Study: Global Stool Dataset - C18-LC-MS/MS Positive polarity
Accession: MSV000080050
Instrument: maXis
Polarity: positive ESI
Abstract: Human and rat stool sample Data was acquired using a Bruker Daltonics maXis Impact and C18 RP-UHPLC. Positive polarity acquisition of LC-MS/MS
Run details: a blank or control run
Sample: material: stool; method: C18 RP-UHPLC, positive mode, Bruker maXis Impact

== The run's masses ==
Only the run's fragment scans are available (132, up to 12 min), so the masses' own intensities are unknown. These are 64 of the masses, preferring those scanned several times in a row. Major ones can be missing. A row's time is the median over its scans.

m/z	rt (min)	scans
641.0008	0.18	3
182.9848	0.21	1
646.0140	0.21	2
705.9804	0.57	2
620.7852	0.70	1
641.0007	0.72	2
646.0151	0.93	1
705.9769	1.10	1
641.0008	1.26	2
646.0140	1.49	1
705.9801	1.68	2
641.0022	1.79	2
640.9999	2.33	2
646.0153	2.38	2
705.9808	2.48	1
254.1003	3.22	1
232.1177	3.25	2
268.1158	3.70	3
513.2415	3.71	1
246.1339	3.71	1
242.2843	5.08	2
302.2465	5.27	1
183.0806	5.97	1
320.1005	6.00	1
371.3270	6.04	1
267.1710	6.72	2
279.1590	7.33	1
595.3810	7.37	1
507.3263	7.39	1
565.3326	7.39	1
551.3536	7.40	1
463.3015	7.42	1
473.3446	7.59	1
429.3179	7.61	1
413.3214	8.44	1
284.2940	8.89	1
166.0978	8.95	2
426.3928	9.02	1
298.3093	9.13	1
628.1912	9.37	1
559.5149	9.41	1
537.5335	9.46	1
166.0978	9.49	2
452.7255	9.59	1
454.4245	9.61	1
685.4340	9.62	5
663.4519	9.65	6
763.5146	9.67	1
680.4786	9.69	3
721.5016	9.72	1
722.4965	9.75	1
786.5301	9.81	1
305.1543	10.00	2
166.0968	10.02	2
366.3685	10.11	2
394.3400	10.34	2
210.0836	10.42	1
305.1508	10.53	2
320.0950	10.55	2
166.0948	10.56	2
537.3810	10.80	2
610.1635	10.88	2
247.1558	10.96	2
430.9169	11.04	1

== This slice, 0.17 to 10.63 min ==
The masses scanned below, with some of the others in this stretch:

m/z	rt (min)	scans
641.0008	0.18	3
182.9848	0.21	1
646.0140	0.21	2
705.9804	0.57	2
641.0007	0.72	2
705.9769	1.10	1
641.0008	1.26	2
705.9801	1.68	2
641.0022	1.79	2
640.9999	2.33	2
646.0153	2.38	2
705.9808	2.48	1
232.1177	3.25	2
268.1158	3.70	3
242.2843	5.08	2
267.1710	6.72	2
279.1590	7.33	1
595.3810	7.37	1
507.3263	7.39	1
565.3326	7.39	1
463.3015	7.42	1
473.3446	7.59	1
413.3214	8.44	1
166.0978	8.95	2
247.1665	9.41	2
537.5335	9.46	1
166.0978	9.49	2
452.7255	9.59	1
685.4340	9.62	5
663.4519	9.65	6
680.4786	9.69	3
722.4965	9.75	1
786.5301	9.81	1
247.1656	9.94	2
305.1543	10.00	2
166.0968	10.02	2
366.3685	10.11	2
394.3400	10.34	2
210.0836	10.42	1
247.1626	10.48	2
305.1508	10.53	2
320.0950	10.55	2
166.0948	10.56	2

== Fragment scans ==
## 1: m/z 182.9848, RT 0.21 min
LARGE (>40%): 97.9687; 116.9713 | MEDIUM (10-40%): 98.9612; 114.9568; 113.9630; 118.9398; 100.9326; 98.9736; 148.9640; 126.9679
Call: Reads as inorganic or metal-containing ion.

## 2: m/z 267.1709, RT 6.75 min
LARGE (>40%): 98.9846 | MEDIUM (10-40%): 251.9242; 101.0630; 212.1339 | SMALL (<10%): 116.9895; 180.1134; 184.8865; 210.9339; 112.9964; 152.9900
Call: Tentative composition C12H28O4P+.
Fragment ions:
- 98.9846 H4O4P+ loss of C12H24

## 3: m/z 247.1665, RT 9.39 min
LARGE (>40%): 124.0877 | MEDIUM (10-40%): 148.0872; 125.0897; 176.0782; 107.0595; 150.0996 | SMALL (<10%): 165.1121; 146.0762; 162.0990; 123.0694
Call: Tentative composition C12H19N6+. This scan alone may not settle the call.
Fragment ions:
- 107.0595 C6H7N2+ loss of C6H12N4
- 124.0877 C6H10N3+ loss of C6H9N3
- 148.0872 C8H10N3+ loss of C4H9N3
- 165.1121 C8H13N4+ loss of C4H6N2

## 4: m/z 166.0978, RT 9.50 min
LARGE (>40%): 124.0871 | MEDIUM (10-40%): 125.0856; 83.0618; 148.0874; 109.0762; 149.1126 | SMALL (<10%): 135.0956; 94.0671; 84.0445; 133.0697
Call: Ion C8H12N3O+, likely [M+H]+ of C8H11N3O; structure open.
Ranked candidates for C8H11N3O [M+H]+:
- CC(=O)Nc1cc(C)cc(N)n1 (in silico) 0.05
- CC(=O)Nc1ccc(C)c(N)n1 (in silico) 0.03
- CC(=O)Nc1nc(N)ccc1C (in silico) 0.03
- none of these 0.89
Fragment ions:
- 84.0445 C4H6NO+ loss of C4H6N2
- 109.0762 C6H9N2+ loss of C2H3NO
- 124.0871 C6H10N3+ loss of C2H2O
- 148.0874 C8H10N3+ loss of H2O

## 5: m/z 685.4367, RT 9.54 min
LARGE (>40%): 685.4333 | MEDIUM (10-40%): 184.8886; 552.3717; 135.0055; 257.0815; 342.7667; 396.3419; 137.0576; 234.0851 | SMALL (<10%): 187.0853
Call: Ion formula C42H63NaO4P+; adduct and structure open. Another ion of the same compound would help confirm this.

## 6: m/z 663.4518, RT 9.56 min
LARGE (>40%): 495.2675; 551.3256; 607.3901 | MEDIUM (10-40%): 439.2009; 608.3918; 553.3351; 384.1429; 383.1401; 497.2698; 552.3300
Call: Tentatively Tris(2,4-di-tert-butylphenyl)phosphate, CC(C)(C)c1ccc(OP(=O)(Oc2ccc(C(C)(C)C)cc2C(C)(C)C)Oc2ccc(C(C)(C)C)cc2C(C)(C)C)c(C(C)(C)C)c1 or a related isomer (C42H63O4P, [M+H]+). Likely class: Organic phosphoric acids and derivatives.
Ranked candidates for C42H63O4P [M+H]+:
- Tris(2,4-di-tert-butylphenyl)phosphate, CC(C)(C)c1ccc(OP(=O)(Oc2ccc(C(C)(C)C)cc2C(C)(C)C)Oc2ccc(C(C)(C)C)cc2C(C)(C)C)c(C(C)(C)C)c1 0.43
- tris(2,6-ditert-butylphenyl) phosphate, CC(C)(C)c1cccc(C(C)(C)C)c1OP(=O)(Oc1c(C(C)(C)C)cccc1C(C)(C)C)Oc1c(C(C)(C)C)cccc1C(C)(C)C 0.06
- none of these 0.51
Fragment ions:
- 383.1401 C22H24O4P+
- 439.2009 C26H32O4P+
- 495.2675 C30H40O4P+ loss of C12H24
- 551.3256 C34H48O4P+ loss of C8H16
- 607.3901 C38H56O4P+ loss of C4H8

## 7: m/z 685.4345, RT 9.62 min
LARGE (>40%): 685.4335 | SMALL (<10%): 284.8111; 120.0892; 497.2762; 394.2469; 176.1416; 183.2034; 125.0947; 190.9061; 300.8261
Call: Comes out with scan 6, and the two masses fit one molecule, C42H63O4P, as [M+H]+ there and [M+Na]+ here. So this ion is probably C42H63NaO4P+.

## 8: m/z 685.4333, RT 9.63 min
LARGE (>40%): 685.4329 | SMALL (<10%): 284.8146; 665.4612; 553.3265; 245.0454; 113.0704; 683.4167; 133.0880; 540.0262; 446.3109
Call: Elutes with scan 6, and together they fit one molecule, C42H63O4P, as [M+H]+ there and [M+Na]+ here. That would make the ion C42H63NaO4P+.

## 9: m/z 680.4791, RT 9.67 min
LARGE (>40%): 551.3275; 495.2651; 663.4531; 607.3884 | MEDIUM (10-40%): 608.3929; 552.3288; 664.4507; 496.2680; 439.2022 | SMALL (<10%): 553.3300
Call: Elutes with scan 6, and the two masses fit one molecule, C42H63O4P, as [M+H]+ there and [M+NH4]+ here. The ion is then C42H67NO4P+.
Fragment ions:
- 439.2022 C26H32O4P+
- 495.2651 C30H40O4P+ loss of C12H27N
- 551.3275 C34H48O4P+ loss of C8H19N
- 607.3884 C38H56O4P+ loss of C4H11N
- 663.4531 C42H64O4P+ loss of NH3
- 664.4507 C41H63NO4P+ loss of CH4

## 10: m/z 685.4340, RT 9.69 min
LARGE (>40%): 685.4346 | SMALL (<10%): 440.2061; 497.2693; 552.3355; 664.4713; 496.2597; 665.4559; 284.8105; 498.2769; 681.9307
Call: Elutes with scan 6, and the two masses fit one molecule, C42H63O4P, as [M+H]+ there and [M+Na]+ here. That would make the ion C42H63NaO4P+.

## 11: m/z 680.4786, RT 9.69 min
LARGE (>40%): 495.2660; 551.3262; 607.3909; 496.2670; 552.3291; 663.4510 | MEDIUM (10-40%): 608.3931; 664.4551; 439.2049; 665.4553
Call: Appears at about the same time as scan 6, and together they fit one molecule, C42H63O4P, as [M+H]+ there and [M+NH4]+ here. [M+NH4]+ of C42H63O4P, probably Tris(2,4-di-tert-butylphenyl)phosphate, CC(C)(C)c1ccc(OP(=O)(Oc2ccc(C(C)(C)C)cc2C(C)(C)C)Oc2ccc(C(C)(C)C)cc2C(C)(C)C)c(C(C)(C)C)c1. Likely class: Organic phosphoric acids and derivatives.
Ranked candidates for C42H63O4P [M+NH4]+:
- Tris(2,4-di-tert-butylphenyl)phosphate, CC(C)(C)c1ccc(OP(=O)(Oc2ccc(C(C)(C)C)cc2C(C)(C)C)Oc2ccc(C(C)(C)C)cc2C(C)(C)C)c(C(C)(C)C)c1 0.79
- none of these 0.21
Fragment ions:
- 439.2049 C26H32O4P+
- 495.2660 C30H40O4P+ loss of C12H27N
- 551.3262 C34H48O4P+ loss of C8H19N
- 607.3909 C38H56O4P+ loss of C4H11N
- 663.4510 C42H64O4P+ loss of NH3

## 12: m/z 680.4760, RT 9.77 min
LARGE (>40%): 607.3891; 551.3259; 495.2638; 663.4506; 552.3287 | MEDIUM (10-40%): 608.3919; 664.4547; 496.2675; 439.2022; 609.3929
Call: This mass peaks at the same time as that of scan 6, and the two masses fit one molecule, C42H63O4P, as [M+H]+ there and [M+NH4]+ here. [M+NH4]+ of C42H63O4P, probably Tris(2,4-di-tert-butylphenyl)phosphate, CC(C)(C)c1ccc(OP(=O)(Oc2ccc(C(C)(C)C)cc2C(C)(C)C)Oc2ccc(C(C)(C)C)cc2C(C)(C)C)c(C(C)(C)C)c1. Likely class: Organic phosphoric acids and derivatives.
Ranked candidates for C42H63O4P [M+NH4]+:
- Tris(2,4-di-tert-butylphenyl)phosphate, CC(C)(C)c1ccc(OP(=O)(Oc2ccc(C(C)(C)C)cc2C(C)(C)C)Oc2ccc(C(C)(C)C)cc2C(C)(C)C)c(C(C)(C)C)c1 0.74
- none of these 0.26
Fragment ions:
- 439.2022 C26H32O4P+
- 495.2638 C30H40O4P+ loss of C12H27N
- 551.3259 C34H48O4P+ loss of C8H19N
- 607.3891 C38H56O4P+ loss of C4H11N
- 663.4506 C42H64O4P+ loss of NH3

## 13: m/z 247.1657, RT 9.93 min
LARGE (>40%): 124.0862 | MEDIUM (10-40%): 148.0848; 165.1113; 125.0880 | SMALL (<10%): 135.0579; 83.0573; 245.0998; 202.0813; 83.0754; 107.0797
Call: Tentative composition C11H23N2O4+. Some main peaks are unassigned, so the spectrum may be mixed.

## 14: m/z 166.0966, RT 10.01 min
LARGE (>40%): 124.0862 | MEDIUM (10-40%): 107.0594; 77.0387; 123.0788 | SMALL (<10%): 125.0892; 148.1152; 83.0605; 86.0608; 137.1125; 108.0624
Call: Tentative composition C8H12N3O+.
Ranked candidates for C8H11N3O [M+H]+:
- CC(=O)Nc1nc(N)ccc1C (in silico) 0.05
- CC(=O)Nc1ccc(C)c(N)n1 (in silico) 0.05
- CC(=O)Nc1cc(C)cc(N)n1 (in silico) 0.03
- none of these 0.87
Fragment ions:
- 77.0387 C6H5+ loss of C2H7N3O
- 83.0605 C4H7N2+ loss of C4H5NO
- 86.0608 C4H8NO+ loss of C4H4N2
- 107.0594 C6H7N2+ loss of C2H5NO
- 124.0862 C6H10N3+ loss of C2H2O

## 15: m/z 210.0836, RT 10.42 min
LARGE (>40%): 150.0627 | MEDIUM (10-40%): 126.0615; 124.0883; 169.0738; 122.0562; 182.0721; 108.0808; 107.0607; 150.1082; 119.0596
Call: Losses from the precursor: C2H4O2 to 150.0627. Formula: undetermined. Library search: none.

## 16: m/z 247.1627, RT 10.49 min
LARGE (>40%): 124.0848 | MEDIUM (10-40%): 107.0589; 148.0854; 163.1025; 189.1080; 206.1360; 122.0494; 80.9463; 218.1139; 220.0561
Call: The ion at 124.0848 would be the monomer if this is a proton-bound dimer. Formula: undetermined. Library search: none.

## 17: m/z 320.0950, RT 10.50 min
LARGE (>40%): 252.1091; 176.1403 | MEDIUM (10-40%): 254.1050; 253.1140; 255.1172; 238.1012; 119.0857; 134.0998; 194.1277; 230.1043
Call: By mass alone: 119.0857 C9H11+. Formula: undetermined. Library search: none.

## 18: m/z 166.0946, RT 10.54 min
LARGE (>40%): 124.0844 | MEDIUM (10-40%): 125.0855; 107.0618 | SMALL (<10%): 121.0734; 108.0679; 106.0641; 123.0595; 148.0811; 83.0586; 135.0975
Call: Losses from the precursor: C2H2O to 124.0844. Candidate ion formulas, none certain: C6H13N3NaO+ 0.12. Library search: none.

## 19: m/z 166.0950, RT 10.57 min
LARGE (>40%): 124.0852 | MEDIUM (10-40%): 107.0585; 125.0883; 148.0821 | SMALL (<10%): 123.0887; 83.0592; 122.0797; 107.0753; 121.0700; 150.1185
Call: Losses from the precursor: C2H2O to 124.0852. By mass alone: 122.0797 C4H12NO3+. Formula: undetermined. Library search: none.

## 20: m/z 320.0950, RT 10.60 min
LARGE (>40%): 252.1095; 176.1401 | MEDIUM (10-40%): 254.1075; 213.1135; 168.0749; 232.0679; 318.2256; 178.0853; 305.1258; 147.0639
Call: Formula: undetermined. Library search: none.

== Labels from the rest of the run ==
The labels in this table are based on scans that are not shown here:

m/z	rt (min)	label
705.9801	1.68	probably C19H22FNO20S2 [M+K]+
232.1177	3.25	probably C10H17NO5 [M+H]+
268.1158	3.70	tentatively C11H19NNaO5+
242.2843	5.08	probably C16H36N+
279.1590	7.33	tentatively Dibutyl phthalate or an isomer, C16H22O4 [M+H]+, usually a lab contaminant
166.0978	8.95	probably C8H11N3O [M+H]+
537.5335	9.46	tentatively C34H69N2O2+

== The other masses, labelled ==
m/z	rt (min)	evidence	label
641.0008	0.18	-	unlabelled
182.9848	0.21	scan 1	probably an inorganic or metal-containing ion
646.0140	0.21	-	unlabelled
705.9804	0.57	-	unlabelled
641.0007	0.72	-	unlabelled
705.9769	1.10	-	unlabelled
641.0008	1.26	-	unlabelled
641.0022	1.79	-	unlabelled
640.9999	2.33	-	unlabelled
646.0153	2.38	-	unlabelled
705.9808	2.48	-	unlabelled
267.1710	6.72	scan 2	tentatively C12H28O4P+
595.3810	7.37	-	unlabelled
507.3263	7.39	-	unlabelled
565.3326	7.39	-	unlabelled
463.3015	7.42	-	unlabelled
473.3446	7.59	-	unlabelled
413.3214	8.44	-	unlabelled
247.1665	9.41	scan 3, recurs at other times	tentatively C12H19N6+ (perhaps background, or a peak's tail)
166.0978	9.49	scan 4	probably C8H11N3O [M+H]+
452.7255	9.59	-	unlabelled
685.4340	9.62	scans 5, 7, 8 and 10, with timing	probably [M+Na]+ of the molecule that gives 680.4786 (likely Tris(2,4-di-tert-butylphenyl)phosphate), usually a lab contaminant
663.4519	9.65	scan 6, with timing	probably [M+H]+ of the molecule that gives 680.4786 (likely Tris(2,4-di-tert-butylphenyl)phosphate), usually a lab contaminant
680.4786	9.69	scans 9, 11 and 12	likely Tris(2,4-di-tert-butylphenyl)phosphate, C42H63O4P [M+NH4]+, usually a lab contaminant
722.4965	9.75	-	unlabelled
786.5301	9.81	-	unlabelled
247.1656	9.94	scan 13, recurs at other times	tentatively C11H23N2O4+ (the spectrum may be mixed) (perhaps background, or a peak's tail)
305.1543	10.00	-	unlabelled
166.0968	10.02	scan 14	tentatively C8H12N3O+
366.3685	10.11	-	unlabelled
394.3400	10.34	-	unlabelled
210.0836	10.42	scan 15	unlabelled
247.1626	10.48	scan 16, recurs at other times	unlabelled (perhaps background, or a peak's tail)
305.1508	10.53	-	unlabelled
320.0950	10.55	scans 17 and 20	unlabelled
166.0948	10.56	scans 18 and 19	unlabelled

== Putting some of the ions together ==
- At 9.69 min, 3 masses probably come from one molecule, likely Tris(2,4-di-tert-butylphenyl)phosphate (C42H63O4P), usually a lab contaminant: 680.4786 [M+NH4]+, 663.4519 [M+H]+ and 685.4340 [M+Na]+.